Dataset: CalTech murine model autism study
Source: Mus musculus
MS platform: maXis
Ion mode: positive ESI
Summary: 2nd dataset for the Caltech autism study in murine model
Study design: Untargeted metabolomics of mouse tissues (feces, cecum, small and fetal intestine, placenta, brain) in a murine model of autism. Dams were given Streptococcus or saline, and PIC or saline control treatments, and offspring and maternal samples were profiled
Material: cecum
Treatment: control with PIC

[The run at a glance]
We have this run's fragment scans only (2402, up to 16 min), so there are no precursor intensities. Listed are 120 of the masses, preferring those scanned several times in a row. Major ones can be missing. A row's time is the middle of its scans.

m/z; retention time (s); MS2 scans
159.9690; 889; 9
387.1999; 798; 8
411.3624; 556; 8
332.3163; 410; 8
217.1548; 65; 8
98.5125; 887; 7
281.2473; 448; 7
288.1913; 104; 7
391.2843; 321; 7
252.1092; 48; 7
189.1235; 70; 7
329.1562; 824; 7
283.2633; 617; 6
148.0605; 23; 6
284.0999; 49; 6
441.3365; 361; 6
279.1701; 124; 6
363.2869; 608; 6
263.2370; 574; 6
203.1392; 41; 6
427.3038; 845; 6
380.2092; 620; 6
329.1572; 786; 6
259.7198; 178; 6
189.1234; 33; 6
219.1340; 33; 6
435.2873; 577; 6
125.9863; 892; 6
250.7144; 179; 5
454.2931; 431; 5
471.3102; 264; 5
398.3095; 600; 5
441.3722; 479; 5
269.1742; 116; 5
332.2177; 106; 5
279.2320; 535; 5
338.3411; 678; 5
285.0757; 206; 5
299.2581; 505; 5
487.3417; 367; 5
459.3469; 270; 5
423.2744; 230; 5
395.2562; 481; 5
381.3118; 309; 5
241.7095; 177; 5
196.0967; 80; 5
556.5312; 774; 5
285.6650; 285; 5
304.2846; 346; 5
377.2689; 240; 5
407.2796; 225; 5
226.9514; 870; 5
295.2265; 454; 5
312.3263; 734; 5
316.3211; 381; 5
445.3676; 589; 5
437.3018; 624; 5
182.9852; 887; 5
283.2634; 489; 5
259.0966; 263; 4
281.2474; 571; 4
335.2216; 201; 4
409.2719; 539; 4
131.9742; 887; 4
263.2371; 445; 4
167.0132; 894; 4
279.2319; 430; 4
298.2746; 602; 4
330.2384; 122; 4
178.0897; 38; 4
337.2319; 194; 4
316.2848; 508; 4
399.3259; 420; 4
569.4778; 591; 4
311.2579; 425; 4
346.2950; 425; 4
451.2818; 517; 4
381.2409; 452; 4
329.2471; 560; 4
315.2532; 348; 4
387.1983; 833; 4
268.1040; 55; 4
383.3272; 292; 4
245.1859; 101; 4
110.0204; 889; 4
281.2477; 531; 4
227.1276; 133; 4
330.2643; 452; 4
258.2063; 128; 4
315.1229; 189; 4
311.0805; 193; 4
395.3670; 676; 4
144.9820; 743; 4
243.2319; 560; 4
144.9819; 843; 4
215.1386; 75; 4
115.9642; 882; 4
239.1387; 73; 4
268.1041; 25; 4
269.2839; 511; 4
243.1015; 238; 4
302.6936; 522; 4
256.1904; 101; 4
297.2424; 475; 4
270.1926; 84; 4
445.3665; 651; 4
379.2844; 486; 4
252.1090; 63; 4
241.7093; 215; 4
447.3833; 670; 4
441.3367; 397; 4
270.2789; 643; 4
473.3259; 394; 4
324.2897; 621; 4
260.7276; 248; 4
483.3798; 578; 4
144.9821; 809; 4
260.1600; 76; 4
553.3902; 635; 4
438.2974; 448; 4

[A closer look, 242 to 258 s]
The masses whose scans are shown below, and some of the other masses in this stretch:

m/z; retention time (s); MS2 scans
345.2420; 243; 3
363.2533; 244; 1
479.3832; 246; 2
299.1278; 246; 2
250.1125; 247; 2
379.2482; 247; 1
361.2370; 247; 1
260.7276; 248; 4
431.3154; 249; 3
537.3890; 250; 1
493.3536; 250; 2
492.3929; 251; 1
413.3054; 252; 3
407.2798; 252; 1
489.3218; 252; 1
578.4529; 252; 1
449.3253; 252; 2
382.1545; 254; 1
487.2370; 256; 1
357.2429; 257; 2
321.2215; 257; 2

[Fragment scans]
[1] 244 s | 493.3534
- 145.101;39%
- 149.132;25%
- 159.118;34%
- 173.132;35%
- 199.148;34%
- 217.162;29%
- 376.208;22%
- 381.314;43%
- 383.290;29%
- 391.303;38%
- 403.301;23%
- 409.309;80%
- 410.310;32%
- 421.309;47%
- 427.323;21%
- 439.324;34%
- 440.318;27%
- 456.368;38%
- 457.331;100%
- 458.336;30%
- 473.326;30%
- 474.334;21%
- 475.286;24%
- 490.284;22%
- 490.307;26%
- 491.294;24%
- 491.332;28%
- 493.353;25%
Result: Best ion formula, uncertain: C29H49O6+.

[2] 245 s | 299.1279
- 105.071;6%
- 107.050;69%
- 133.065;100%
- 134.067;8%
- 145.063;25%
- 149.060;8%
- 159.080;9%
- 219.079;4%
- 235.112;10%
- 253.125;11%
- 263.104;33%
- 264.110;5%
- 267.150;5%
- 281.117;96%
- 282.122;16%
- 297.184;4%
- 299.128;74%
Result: Level 3: C18H18O4 | [M+H]+ | Enterolactone or isomer | O=C1OCC(Cc2cccc(O)c2)C1Cc1cccc(O)c1.
Peak formulas, by exact mass: 299.128: C18H19O4+ (precursor); 281.117: C18H17O3+; 235.112: C17H15O+; 159.080: C11H11O+; 149.060: C9H9O2+; 133.065: C9H9O+; 107.050: C7H7O+; 105.071: C8H9+

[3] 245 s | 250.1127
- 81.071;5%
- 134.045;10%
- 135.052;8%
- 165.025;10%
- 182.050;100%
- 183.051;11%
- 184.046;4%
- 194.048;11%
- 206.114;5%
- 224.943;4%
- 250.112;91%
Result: Neutral losses: C5H8 to 182.050.

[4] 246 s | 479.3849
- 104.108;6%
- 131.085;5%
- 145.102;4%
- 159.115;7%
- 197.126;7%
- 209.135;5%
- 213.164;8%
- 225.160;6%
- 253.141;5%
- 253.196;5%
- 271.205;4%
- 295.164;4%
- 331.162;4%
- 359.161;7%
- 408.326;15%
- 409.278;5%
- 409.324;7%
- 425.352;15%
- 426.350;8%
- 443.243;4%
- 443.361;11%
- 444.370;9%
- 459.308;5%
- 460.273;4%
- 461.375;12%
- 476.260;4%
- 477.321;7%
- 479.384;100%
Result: Best ion formula, uncertain: C28H51N2O4+.
Candidates, with the chance of each: CC(CCC(=O)NCCN(C)C)C1CCC2C3C(O)CC4CC(O)CCC4(C)C3CC(O)C12C as [M+H]+, p=14%; Putrescine-CA, CC(CCC(=O)NCCCCN)C1CCC2C3C(O)CC4CC(O)CCC4(C)C3CC(O)C12C as [M+H]+, p=13%; CCNC(=O)C=CCCC(C)C1CCC2C3C(O)CC4CC(O)CCC4(C)C3CC(O)C12C as [M+NH4]+, p=6%; CC(CCC(=O)NCCCCN)C1CCC2C3C(O)C(O)C4CC(O)CCC4(C)C3CCC12C as [M+H]+ (in silico), p=3%; none of these, p=64%
Peak formulas, by exact mass: 479.384: C28H51N2O4+ (precursor); 461.375: C28H49N2O3+; 443.361: C28H47N2O2+; 425.352: C28H45N2O+; 409.324: C27H41N2O+; 408.326: C28H42NO+; 295.164: C15H23N2O4+; 253.196: C19H25+; 225.160: C12H21N2O2+; 213.164: C16H21+; 159.115: C12H15+; 145.102: C11H13+; 131.085: C10H11+

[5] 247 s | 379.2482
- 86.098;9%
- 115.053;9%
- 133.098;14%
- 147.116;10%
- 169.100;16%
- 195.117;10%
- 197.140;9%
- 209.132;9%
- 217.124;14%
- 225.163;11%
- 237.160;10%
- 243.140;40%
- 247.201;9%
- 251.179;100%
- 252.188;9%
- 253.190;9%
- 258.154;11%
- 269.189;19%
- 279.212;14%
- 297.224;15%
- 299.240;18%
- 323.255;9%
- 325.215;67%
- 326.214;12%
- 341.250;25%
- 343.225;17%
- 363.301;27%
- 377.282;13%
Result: Best ion formula, uncertain: C22H35O5+.
Peak formulas, by exact mass: 343.225: C22H31O3+; 325.215: C22H29O2+; 323.255: C20H35O3+; 297.224: C21H29O+; 279.212: C21H27+; 269.189: C19H25O+; 251.179: C19H23+; 217.124: C14H17O2+; 195.117: C15H15+; 169.100: C13H13+; 147.116: C11H15+; 115.053: C9H7+

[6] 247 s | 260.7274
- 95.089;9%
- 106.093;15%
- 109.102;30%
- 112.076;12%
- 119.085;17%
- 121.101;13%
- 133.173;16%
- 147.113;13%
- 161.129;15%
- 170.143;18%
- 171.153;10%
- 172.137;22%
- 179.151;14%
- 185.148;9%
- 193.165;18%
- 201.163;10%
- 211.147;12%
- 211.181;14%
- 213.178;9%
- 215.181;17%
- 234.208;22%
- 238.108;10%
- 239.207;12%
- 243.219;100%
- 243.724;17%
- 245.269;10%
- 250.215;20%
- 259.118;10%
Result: Unknown.

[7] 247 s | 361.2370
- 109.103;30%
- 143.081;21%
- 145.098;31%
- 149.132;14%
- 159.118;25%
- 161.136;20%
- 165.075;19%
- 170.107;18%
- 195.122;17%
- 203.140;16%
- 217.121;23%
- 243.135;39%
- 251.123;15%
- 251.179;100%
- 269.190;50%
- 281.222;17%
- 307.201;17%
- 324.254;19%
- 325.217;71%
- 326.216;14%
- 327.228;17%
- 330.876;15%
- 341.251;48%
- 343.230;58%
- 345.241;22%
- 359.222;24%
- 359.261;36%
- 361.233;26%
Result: C22H33O4+; most likely C22H32O4 as [M+H]+. No structure assigned.

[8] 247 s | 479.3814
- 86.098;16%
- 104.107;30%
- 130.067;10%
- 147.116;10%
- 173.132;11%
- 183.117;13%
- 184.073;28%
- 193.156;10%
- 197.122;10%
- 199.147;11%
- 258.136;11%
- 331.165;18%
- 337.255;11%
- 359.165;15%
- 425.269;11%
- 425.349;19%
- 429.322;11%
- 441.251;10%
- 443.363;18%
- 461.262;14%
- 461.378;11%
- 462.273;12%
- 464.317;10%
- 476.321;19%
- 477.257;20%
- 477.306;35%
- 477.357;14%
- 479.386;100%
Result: Neutral losses: 2 H2O to 443.363, 3 H2O to 425.349. Low-mass fragments fit 173.132 C13H17+, 147.116 C11H15+, 104.107 C5H14NO+, 86.098 C5H12N+. Often a marker: 104.107 (choline); isomers are possible.

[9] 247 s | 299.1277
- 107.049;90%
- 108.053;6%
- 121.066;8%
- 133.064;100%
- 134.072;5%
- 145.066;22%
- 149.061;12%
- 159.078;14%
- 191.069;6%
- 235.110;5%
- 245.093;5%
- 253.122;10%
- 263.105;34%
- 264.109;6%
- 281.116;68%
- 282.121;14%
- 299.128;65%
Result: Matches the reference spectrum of Enterolactone. Formula C18H18O4, ion [M+H]+, structure O=C1OCC(Cc2cccc(O)c2)C1Cc1cccc(O)c1.
Peak formulas, by exact mass: 299.128: C18H19O4+ (precursor); 281.116: C18H17O3+; 263.105: C18H15O2+; 253.122: C17H17O2+; 235.110: C17H15O+; 145.066: C10H9O+; 133.064: C9H9O+; 121.066: C8H9O+; 107.049: C7H7O+ from *Cc1cccc(O)c1

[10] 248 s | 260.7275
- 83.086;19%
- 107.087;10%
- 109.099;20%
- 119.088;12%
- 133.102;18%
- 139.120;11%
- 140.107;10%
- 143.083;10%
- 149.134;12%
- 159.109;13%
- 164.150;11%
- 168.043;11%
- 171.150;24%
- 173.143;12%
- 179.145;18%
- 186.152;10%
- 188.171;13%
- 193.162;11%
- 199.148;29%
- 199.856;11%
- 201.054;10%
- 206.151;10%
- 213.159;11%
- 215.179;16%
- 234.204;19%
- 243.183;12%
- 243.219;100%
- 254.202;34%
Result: Not annotated.

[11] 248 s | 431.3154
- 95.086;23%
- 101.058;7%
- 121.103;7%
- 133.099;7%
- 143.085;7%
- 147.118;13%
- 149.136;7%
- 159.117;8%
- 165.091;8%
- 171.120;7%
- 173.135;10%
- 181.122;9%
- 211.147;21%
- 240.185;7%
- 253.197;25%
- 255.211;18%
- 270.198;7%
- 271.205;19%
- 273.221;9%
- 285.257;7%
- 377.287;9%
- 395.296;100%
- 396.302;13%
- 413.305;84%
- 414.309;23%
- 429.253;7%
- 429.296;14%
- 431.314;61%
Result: Ion formula C27H43O4+; adduct and structure open.
Peak formulas, by exact mass: 431.314: C27H43O4+ (precursor); 413.305: C27H41O3+; 395.296: C27H39O2+; 377.287: C27H37O+; 285.257: C21H33+; 273.221: C19H29O+; 271.205: C19H27O+; 255.211: C19H27+; 211.147: C16H19+; 181.122: C11H17O2+; 165.091: C10H13O2+; 159.117: C12H15+; 147.118: C11H15+; 143.085: C11H11+; 101.058: C5H9O2+; 95.086: C7H11+

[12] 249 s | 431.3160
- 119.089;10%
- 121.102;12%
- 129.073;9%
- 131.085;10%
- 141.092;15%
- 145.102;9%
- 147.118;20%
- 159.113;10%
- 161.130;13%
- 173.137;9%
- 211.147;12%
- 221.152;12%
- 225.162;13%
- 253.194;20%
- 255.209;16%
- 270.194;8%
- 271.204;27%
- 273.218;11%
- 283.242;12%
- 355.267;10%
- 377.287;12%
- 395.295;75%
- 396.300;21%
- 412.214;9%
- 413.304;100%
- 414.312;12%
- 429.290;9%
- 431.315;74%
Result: Ion formula C27H43O4+; adduct and structure open.
Peak formulas, by exact mass: 431.315: C27H43O4+ (precursor); 413.304: C27H41O3+; 395.295: C27H39O2+; 283.242: C21H31+; 271.204: C19H27O+; 255.209: C19H27+; 253.194: C19H25+; 225.162: C17H21+; 221.152: C14H21O2+; 211.147: C16H19+; 145.102: C11H13+; 141.092: C8H13O2+; 131.085: C10H11+; 121.102: C9H13+

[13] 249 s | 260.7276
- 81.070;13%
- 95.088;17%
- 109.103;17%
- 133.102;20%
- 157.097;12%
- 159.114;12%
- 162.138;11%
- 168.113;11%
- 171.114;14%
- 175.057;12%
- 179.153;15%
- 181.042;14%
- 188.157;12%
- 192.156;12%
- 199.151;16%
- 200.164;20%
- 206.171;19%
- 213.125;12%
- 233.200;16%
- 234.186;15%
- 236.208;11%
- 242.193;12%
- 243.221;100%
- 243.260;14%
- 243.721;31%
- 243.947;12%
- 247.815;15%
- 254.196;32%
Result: Unknown.

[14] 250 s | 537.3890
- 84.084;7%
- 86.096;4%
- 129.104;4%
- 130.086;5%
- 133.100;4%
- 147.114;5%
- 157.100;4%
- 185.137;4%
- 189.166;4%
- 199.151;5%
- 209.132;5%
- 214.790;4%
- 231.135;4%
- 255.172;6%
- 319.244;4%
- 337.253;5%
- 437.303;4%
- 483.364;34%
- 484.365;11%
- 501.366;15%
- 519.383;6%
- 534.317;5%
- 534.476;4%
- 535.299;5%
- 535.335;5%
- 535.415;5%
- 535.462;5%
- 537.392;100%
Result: [M+H]+ of C30H52N2O6; a weak lead is Lys-CA, CC(CCC(=O)NC(CCCCN)C(=O)O)C1CCC2C3C(O)CC4CC(O)CCC4(C)C3CC(O)C12C or something close to it. Class: Steroids and steroid derivatives.
Candidates for C30H52N2O6 [M+H]+, with the chance of each: Lys-CA, CC(CCC(=O)NC(CCCCN)C(=O)O)C1CCC2C3C(O)CC4CC(O)CCC4(C)C3CC(O)C12C, p=20%; CC(CCC(=O)C(N)(CCCCN)C(=O)O)C1CCC2C3C(O)CC4CC(O)CCC4(C)C3CC(O)C12C, p=5%; none of these, p=75%
Peak formulas, by exact mass: 537.392: C30H53N2O6+ (precursor); 519.383: C30H51N2O5+; 501.366: C30H49N2O4+; 483.364: C28H51O6+; 255.172: C13H23N2O3+; 231.135: C10H19N2O4+; 209.132: C16H17+; 157.100: C12H13+; 147.114: C6H15N2O2+; 133.100: C10H13+; 130.086: C6H12NO2+; 86.096: C5H12N+

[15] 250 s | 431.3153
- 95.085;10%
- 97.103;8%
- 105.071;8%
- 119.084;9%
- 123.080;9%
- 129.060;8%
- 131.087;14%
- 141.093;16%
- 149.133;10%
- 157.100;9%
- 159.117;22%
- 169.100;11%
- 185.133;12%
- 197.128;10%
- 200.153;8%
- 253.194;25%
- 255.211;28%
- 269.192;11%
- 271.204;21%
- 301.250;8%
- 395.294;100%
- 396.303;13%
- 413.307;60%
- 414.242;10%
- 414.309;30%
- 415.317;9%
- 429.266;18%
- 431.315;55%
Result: Ion formula C27H43O4+; adduct and structure open. Class: Steroids and steroid derivatives.
Peak formulas, by exact mass: 431.315: C27H43O4+ (precursor); 413.307: C27H41O3+; 395.294: C27H39O2+; 271.204: C19H27O+; 269.192: C19H25O+; 255.211: C19H27+; 253.194: C19H25+; 185.133: C14H17+; 169.100: C13H13+; 159.117: C12H15+; 149.133: C11H17+; 123.080: C8H11O+; 105.071: C8H9+; 95.085: C7H11+

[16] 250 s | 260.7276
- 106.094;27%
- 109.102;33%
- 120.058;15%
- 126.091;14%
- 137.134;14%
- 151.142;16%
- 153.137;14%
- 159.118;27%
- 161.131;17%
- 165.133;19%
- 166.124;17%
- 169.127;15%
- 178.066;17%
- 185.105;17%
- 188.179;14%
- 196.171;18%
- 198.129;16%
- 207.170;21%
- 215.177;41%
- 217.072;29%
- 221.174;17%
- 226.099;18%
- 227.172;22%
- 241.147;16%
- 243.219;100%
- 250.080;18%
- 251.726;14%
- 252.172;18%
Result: Not annotated.

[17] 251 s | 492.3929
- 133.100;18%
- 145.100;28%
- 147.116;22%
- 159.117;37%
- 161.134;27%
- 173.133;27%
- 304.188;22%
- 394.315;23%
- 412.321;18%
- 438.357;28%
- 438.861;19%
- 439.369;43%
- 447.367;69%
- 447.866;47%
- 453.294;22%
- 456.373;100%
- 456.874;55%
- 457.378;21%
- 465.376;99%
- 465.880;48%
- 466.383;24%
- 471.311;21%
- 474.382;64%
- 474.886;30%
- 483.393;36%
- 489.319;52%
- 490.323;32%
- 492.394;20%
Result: Neutral losses: H2O to 474.382, 2 H2O to 456.373. Low-mass fragments fit 173.133 C13H17+, 159.117 C12H15+.

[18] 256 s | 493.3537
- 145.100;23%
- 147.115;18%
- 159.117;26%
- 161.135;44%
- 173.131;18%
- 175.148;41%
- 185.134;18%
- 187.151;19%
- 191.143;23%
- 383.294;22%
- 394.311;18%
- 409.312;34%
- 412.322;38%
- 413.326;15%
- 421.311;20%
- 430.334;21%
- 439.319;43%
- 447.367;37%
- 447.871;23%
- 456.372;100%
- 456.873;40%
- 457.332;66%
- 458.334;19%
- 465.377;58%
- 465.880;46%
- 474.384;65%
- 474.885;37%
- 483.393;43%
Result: Neutral losses: 2 H2O to 457.332, 3 H2O to 439.319. Low-mass fragments fit 159.117 C12H15+.

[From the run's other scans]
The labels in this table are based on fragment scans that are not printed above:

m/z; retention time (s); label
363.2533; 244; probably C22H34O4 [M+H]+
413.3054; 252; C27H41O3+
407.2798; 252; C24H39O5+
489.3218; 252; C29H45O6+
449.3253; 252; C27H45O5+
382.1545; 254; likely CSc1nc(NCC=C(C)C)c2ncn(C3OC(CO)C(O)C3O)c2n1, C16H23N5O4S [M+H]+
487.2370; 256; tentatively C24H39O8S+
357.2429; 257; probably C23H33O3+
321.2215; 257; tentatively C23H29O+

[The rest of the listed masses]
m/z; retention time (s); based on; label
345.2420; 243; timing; probably [M+H-H2O]+ of the molecule that gives 363.2533 (C22H34O4)
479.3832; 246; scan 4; tentatively C28H51N2O4+
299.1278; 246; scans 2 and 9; putatively Enterolactone, C18H18O4 [M+H]+
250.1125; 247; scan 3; no label
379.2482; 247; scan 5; tentatively C22H35O5+
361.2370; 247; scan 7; probably C22H32O4 [M+H]+
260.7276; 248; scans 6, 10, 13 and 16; no label
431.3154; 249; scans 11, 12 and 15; C27H43O4+
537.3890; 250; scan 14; tentatively Lys-CA or an isomer, C30H52N2O6 [M+H]+
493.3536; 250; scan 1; tentatively C29H49O6+
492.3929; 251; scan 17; no label
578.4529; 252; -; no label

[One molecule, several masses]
- At 244 s, 2 masses probably come from one molecule, C22H34O4: 363.2533 [M+H]+ and 345.2420 [M+H-H2O]+.